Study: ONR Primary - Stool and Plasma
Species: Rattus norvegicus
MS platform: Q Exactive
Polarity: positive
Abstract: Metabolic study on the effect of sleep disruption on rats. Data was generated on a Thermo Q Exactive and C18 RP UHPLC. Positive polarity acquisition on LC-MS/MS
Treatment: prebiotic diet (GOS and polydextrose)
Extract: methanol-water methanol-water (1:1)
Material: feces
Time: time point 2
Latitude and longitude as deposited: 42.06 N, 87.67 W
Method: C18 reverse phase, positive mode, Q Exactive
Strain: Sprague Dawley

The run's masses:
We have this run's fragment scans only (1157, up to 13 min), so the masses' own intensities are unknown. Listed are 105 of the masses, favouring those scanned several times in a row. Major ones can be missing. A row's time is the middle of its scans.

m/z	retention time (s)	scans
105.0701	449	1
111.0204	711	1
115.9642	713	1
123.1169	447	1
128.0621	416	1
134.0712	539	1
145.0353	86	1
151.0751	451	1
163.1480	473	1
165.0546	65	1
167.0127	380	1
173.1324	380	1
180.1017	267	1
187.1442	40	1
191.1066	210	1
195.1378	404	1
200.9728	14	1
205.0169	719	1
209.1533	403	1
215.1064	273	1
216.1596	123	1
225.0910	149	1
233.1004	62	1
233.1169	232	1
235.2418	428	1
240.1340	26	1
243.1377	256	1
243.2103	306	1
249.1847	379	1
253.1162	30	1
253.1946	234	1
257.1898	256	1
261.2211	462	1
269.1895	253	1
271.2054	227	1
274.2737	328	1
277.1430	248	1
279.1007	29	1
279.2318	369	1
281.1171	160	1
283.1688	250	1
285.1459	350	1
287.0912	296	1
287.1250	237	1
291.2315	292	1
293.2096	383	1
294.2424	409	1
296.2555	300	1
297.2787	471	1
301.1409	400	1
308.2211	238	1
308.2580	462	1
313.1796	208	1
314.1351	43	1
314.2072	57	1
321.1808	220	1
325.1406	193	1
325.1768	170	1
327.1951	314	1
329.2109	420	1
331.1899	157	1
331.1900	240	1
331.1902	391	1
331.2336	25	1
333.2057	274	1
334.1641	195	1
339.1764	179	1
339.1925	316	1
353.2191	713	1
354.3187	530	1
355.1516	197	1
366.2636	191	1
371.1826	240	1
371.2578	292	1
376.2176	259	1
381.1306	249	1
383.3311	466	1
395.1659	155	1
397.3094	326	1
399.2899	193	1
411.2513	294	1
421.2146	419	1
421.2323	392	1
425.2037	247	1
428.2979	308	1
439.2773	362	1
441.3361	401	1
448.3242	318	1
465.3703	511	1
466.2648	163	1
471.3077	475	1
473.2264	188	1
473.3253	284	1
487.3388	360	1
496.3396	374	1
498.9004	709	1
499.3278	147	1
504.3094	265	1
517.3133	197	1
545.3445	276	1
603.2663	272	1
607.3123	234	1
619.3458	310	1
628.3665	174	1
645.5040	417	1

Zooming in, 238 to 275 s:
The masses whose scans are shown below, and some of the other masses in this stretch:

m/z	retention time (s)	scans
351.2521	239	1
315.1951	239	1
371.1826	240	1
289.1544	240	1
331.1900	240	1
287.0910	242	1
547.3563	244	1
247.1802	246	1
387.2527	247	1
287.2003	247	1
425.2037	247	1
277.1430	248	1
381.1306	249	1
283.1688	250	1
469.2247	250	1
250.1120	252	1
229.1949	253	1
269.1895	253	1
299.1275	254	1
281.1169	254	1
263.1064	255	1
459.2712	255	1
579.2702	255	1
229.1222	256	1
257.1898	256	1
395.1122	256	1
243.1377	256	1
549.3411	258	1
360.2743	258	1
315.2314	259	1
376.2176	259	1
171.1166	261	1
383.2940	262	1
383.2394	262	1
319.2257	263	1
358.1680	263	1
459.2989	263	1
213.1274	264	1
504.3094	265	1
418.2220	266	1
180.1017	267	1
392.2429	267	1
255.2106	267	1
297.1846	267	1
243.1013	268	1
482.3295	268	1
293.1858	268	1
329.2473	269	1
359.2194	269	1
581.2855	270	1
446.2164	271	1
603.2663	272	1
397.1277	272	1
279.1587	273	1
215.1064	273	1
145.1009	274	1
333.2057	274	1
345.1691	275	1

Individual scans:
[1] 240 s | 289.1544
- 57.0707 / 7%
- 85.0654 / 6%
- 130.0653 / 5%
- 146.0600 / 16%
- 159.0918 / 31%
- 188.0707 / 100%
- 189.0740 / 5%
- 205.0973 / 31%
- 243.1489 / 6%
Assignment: [M+H]+, C16H20N2O3, CCCCC(=O)NC(Cc1c[nH]c2ccccc12)C(=O)O, Trp-C5:0 [level 2].
Peak formulas, by exact mass: m/z 57.0707 C4H9+ | m/z 85.0654 C5H9O+ | m/z 130.0653 C9H8N+ indolylmethyl (quinolinium) | m/z 146.0600 C9H8NO+ | m/z 159.0918 C10H11N2+ tryptophan immonium | m/z 188.0707 C11H10NO2+ | m/z 205.0973 C11H13N2O2+ | m/z 243.1489 C15H19N2O+

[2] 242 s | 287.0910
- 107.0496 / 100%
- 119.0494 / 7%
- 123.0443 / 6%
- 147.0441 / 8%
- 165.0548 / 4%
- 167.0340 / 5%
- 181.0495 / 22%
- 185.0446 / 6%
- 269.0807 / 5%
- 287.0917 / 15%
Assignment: Likely formula C16H14O5 ([M+H]+, ion C16H15O5+).
Peak formulas, by exact mass: m/z 107.0496 C7H7O+ | m/z 119.0494 C8H7O+ | m/z 123.0443 C7H7O2+ | m/z 147.0441 C9H7O2+ | m/z 165.0548 C9H9O3+ | m/z 167.0340 C8H7O4+ | m/z 181.0495 C9H9O4+ | m/z 185.0446 C8H9O5+ | m/z 269.0807 C16H13O4+ | m/z 287.0917 precursor

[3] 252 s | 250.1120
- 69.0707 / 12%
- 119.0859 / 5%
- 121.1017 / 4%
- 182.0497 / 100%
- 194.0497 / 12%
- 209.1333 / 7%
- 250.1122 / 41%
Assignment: Tentatively N-(3-methylbut-2-enyl)-2-methylsulfanyl-7H-purin-6-amine, CSc1nc(NCC=C(C)C)c2[nH]cnc2n1 (C11H15N5S, [M+H]+).
Chance of each structure for C11H15N5S [M+H]+: N-(3-methylbut-2-enyl)-2-methylsulfanyl-7H-purin-6-amine, CSc1nc(NCC=C(C)C)c2[nH]cnc2n1: 0.59 | none of these: 0.41
Peak formulas, by exact mass: m/z 69.0707 C5H9+ | m/z 182.0497 C6H8N5S+ | m/z 194.0497 C7H8N5S+ | m/z 250.1122 precursor

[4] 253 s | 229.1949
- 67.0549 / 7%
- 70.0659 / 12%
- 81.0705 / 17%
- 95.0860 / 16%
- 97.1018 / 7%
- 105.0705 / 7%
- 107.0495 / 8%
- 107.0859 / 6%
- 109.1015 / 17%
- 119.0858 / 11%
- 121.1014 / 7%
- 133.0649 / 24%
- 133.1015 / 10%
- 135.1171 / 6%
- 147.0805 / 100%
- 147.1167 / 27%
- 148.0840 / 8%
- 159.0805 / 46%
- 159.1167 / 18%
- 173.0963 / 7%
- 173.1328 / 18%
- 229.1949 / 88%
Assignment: Precursor loses C4H8 to 173.1328. By mass alone: 173.1328 C13H17+, 159.1167 C12H15+, 147.1167 C11H15+, 135.1171 C10H15+, 133.1015 C10H13+, 121.1014 C9H13+, 119.0858 C9H11+, 109.1015 C8H13+, 107.0859 C8H11+, 105.0705 C8H9+, 97.1018 C7H13+, 95.0860 C7H11+.

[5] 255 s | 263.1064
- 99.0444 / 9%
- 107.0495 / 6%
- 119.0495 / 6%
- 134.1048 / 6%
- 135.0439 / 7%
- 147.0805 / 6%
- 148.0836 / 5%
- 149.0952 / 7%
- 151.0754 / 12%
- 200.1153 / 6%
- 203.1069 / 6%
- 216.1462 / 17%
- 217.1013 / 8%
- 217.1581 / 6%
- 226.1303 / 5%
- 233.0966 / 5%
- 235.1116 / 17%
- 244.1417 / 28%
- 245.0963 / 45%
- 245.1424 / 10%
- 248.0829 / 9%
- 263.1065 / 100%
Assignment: Ion formula C18H15O2+; adduct and structure open.

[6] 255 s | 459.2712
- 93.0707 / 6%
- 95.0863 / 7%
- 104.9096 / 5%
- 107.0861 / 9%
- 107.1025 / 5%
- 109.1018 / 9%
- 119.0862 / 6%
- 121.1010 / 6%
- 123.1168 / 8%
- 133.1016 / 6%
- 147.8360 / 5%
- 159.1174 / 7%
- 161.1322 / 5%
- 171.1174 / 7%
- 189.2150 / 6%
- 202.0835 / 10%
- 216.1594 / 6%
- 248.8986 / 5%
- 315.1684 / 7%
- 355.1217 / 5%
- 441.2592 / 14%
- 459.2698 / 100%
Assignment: Ion formula probably C25H40NaO6+. A better scan would help confirm this.
Peak formulas, by exact mass: m/z 93.0707 C7H9+ | m/z 95.0863 C7H11+ | m/z 107.0861 C8H11+ | m/z 109.1018 C8H13+ | m/z 119.0862 C9H11+ | m/z 121.1010 C9H13+ | m/z 123.1168 C9H15+ | m/z 133.1016 C10H13+ | m/z 159.1174 C12H15+ | m/z 161.1322 C12H17+ | m/z 171.1174 C13H15+ | m/z 459.2698 precursor

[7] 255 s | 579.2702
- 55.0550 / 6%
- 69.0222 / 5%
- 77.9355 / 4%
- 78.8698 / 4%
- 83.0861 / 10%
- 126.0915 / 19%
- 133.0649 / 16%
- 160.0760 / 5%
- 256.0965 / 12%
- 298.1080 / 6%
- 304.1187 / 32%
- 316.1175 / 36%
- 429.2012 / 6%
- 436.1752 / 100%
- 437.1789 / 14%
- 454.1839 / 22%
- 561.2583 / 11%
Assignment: By mass alone: 126.0915 C7H12NO+, 83.0861 C6H11+.

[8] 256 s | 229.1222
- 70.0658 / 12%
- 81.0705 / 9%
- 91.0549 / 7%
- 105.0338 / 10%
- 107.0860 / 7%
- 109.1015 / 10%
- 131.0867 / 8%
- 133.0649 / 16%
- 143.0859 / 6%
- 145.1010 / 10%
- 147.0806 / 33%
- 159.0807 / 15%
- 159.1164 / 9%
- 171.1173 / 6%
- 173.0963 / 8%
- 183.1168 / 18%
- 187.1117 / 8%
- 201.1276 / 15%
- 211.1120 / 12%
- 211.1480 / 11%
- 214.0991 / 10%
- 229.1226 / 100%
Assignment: Precursor loses H2O to 211.1120, CO to 201.1276, C2H2O to 187.1117, CH2O2 to 183.1168. By mass alone: 171.1173 C13H15+, 145.1010 C11H13+, 143.0859 C11H11+, 109.1015 C8H13+, 107.0860 C8H11+.

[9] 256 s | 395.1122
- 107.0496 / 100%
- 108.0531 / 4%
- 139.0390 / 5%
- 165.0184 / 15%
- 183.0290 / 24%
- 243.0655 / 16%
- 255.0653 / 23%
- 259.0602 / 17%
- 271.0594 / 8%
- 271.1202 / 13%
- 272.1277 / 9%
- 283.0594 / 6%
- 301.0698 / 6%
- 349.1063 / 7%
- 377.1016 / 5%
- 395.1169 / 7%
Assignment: Likely formula C22H18O7 ([M+H]+, ion C22H19O7+). Class: Diarylheptanoids.
Chance of each structure for C22H18O7 [M+H]+: O=C1c2c(O)cc(O)c(Cc3cccc(O)c3)c2OC(c2ccc(O)cc2)C1O: 0.13 | none of these: 0.87
Peak formulas, by exact mass: m/z 107.0496 C7H7O+ | m/z 139.0390 C7H7O3+ | m/z 165.0184 C8H5O4+ | m/z 183.0290 C8H7O5+ | m/z 243.0655 C14H11O4+ | m/z 255.0653 C15H11O4+ | m/z 259.0602 C14H11O5+ | m/z 377.1016 C22H17O6+ | m/z 395.1169 precursor

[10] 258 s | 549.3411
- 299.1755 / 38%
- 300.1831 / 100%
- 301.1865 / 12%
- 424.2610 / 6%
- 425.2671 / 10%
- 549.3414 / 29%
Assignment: Likely formula C32H44N4O4 ([M+H]+, ion C32H45N4O4+). A better scan would help confirm this.
Peak formulas, by exact mass: m/z 299.1755 C18H23N2O2+ | m/z 300.1831 C18H24N2O2+• | m/z 424.2610 C25H34N3O3+ | m/z 425.2671 C25H35N3O3+• | m/z 549.3414 precursor

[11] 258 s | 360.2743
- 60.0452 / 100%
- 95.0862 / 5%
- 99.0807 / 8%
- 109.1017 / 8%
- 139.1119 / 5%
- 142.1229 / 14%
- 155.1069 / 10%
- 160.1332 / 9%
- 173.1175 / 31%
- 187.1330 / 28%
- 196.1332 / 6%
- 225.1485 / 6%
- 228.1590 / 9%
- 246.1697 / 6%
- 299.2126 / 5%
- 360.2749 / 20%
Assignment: Likely formula C19H37NO5 ([M+H]+, ion C19H38NO5+).
Peak formulas, by exact mass: m/z 60.0452 C2H6NO+ | m/z 95.0862 C7H11+ | m/z 99.0807 C6H11O+ | m/z 109.1017 C8H13+ | m/z 139.1119 C9H15O+ | m/z 142.1229 C8H16NO+ | m/z 155.1069 C9H15O2+ | m/z 160.1332 C8H18NO2+ | m/z 173.1175 C9H17O3+ | m/z 187.1330 C10H19O3+ | m/z 196.1332 C11H18NO2+ | m/z 228.1590 C12H22NO3+ | m/z 246.1697 C12H24NO4+ | m/z 360.2749 precursor

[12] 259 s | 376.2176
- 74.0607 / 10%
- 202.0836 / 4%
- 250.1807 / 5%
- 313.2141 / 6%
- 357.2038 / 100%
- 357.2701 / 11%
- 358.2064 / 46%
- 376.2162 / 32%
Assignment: Likely formula C20H32O5 ([M+Na]+, ion C20H32NaO5+). What was isolated is the M+1 isotope of that ion.

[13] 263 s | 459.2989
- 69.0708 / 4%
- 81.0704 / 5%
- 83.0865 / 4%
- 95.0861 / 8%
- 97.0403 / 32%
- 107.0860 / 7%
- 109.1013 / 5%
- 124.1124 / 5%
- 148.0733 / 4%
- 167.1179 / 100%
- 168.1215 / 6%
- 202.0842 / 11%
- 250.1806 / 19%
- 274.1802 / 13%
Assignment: By mass alone: 167.1179 C9H15N2O+, 109.1013 C8H13+, 107.0860 C8H11+, 97.0403 C4H5N2O+, 95.0861 C7H11+.

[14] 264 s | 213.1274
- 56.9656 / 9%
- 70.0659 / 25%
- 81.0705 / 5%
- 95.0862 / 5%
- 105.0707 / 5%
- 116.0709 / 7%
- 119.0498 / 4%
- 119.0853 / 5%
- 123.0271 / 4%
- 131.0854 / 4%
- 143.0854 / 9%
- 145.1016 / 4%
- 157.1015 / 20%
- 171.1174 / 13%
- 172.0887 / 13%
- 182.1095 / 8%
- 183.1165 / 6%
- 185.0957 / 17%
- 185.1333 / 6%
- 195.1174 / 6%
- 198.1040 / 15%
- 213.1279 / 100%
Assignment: Precursor loses H2O to 195.1174, C2H4 to 185.0957, CH2O to 183.1165, C2H2O to 171.1174. By mass alone: 171.1174 C13H15+, 157.1015 C12H13+, 145.1016 C11H13+, 143.0854 C11H11+, 131.0854 C10H11+, 119.0853 C9H11+, 81.0705 C6H9+.

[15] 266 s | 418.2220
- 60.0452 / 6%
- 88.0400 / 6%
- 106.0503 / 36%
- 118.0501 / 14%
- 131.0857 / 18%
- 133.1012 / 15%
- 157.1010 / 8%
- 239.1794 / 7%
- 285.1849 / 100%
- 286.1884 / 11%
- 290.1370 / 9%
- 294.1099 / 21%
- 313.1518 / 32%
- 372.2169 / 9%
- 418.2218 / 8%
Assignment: Ion formula C23H32NO6+; adduct and structure open. Class: Prenol lipids.
Peak formulas, by exact mass: m/z 60.0452 C2H6NO+ | m/z 88.0400 C3H6NO2+ | m/z 106.0503 C3H8NO3+ | m/z 118.0501 C4H8NO3+ | m/z 131.0857 C10H11+ | m/z 133.1012 C10H13+ | m/z 157.1010 C12H13+ | m/z 239.1794 C18H23+ | m/z 285.1849 C19H25O2+ | m/z 294.1099 C15H18O6+• | m/z 313.1518 C15H23NO6+• | m/z 372.2169 C22H30NO4+ | m/z 418.2218 precursor

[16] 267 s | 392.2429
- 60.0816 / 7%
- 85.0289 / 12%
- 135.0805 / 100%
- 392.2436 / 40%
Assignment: Ion formula C22H34NO5+; adduct and structure open.
Peak formulas, by exact mass: m/z 60.0816 C3H10N+ | m/z 85.0289 C4H5O2+ | m/z 135.0805 C9H11O+ | m/z 392.2436 precursor

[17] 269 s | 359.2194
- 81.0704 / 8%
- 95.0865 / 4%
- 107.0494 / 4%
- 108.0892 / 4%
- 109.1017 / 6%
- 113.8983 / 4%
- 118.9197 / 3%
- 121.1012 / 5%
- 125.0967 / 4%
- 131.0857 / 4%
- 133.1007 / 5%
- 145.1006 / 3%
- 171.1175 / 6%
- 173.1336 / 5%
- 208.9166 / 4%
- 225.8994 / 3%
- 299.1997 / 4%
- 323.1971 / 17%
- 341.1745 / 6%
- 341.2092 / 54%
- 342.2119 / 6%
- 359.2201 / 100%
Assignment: Likely formula C20H32O4 ([M+Na]+, ion C20H32NaO4+).
Peak formulas, by exact mass: m/z 81.0704 C6H9+ | m/z 95.0865 C7H11+ | m/z 107.0494 C7H7O+ | m/z 109.1017 C8H13+ | m/z 121.1012 C9H13+ | m/z 125.0967 C8H13O+ | m/z 131.0857 C10H11+ | m/z 133.1007 C10H13+ | m/z 145.1006 C11H13+ | m/z 171.1175 C13H15+ | m/z 173.1336 C13H17+ | m/z 341.2092 C20H30NaO3+ | m/z 359.2201 precursor

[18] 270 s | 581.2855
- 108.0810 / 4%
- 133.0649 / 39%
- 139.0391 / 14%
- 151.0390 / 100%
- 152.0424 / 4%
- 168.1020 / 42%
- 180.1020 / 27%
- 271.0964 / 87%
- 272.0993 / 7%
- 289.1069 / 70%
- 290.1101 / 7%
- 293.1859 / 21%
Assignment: By mass alone: 139.0391 C7H7O3+. Formula candidates: C32H41N2O8+ 0.48.

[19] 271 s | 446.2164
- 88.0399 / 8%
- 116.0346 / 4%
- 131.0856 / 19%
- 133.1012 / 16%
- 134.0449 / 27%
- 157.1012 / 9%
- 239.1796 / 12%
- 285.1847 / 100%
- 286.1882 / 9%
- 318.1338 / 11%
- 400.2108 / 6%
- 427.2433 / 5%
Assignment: Likely formula C24H31NO7 ([M+H]+, ion C24H32NO7+).
Peak formulas, by exact mass: m/z 88.0399 C3H6NO2+ | m/z 116.0346 C4H6NO3+ | m/z 131.0856 C10H11+ | m/z 133.1012 C10H13+ | m/z 134.0449 C4H8NO4+ | m/z 157.1012 C12H13+ | m/z 239.1796 C18H23+ | m/z 285.1847 C19H25O2+ | m/z 318.1338 C17H20NO5+

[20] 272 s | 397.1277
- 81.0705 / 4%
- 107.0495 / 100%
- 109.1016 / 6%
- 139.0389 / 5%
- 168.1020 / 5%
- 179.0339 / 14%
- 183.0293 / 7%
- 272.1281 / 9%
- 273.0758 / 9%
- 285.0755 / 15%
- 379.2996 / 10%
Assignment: Likely formula C22H20O7 ([M+H]+, ion C22H21O7+).
Peak formulas, by exact mass: m/z 81.0705 C6H9+ | m/z 107.0495 C7H7O+ | m/z 109.1016 C8H13+ | m/z 139.0389 C7H7O3+ | m/z 179.0339 C9H7O4+ | m/z 183.0293 C8H7O5+ | m/z 273.0758 C15H13O5+ | m/z 285.0755 C16H13O5+

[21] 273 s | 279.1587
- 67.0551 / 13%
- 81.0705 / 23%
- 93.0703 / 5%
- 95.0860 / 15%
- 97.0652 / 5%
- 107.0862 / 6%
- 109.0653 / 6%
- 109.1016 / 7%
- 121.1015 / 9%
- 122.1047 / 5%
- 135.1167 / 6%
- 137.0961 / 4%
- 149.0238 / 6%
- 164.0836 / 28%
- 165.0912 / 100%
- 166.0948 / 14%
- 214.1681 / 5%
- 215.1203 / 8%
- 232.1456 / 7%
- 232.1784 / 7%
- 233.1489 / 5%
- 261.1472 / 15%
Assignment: Likely formula C16H22O4 ([M+H]+, ion C16H23O4+).
Chance of each structure for C16H22O4 [M+H]+: alpha-Cehc, Cc1c(C)c2c(c(C)c1O)CCC(C)(CCC(=O)O)O2: 0.14 | alpha-tocopheronolactone, Cc1c(C)c(O)c(CCC2(C)CCC(=O)O2)c(C)c1O: 0.10 | CC(=O)OCC1(C)CCc2c(C)c(O)c(C)c(C)c2O1: 0.04 | none of these: 0.72
Peak formulas, by exact mass: m/z 67.0551 C5H7+ | m/z 81.0705 C6H9+ | m/z 93.0703 C7H9+ | m/z 95.0860 C7H11+ | m/z 97.0652 C6H9O+ | m/z 107.0862 C8H11+ | m/z 109.0653 C7H9O+ | m/z 109.1016 C8H13+ | m/z 121.1015 C9H13+ | m/z 135.1167 C10H15+ | m/z 137.0961 C9H13O+ | m/z 149.0238 C8H5O3+ | m/z 164.0836 C10H12O2+• | m/z 165.0912 C10H13O2+

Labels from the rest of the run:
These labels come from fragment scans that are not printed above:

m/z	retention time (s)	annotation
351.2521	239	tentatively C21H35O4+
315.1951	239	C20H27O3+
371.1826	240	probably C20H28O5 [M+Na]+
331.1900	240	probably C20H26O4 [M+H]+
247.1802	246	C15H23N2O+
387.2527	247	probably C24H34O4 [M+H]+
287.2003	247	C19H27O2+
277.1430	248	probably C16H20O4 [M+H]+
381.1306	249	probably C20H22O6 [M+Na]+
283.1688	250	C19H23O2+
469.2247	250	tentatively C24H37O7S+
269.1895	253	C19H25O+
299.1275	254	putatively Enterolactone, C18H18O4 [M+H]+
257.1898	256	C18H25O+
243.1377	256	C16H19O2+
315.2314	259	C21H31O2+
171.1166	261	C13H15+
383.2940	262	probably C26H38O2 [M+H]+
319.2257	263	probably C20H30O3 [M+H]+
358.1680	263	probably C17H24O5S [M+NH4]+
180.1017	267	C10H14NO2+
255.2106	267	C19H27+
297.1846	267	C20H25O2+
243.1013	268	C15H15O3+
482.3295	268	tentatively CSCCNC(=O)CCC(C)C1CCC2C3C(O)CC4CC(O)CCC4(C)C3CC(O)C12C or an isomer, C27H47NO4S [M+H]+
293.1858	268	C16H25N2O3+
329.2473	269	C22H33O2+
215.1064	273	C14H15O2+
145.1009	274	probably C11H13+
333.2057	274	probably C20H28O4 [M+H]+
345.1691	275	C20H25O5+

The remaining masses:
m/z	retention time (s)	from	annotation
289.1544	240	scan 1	putatively Trp-C5:0, C16H20N2O3 [M+H]+
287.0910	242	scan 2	probably C16H14O5 [M+H]+
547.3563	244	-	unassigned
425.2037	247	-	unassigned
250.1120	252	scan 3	tentatively N-(3-methylbut-2-enyl)-2-methylsulfanyl-7H-purin-6-amine, C11H15N5S [M+H]+
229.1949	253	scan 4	unassigned
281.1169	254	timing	probably [M+H-H2O]+ of the molecule that gives 299.1275 (putatively Enterolactone)
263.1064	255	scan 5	probably C18H15O2+
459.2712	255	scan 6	tentatively C25H40NaO6+
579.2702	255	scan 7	unassigned
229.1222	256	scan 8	unassigned
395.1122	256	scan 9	probably C22H18O7 [M+H]+
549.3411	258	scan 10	probably C32H44N4O4 [M+H]+
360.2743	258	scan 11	probably C19H37NO5 [M+H]+
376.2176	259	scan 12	perhaps an isotope peak of C20H32NaO5+
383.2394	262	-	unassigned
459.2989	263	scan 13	unassigned
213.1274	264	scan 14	unassigned
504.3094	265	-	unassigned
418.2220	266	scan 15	C23H32NO6+
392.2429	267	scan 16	C22H34NO5+
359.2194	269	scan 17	probably C20H32O4 [M+Na]+
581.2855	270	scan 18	unassigned
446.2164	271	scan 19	probably C24H31NO7 [M+H]+
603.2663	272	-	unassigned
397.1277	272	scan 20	probably C22H20O7 [M+H]+
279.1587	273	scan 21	probably C16H22O4 [M+H]+

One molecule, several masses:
- At 254 s, 2 masses probably come from one molecule, putatively Enterolactone (C18H18O4): 299.1275 [M+H]+ and 281.1169 [M+H-H2O]+.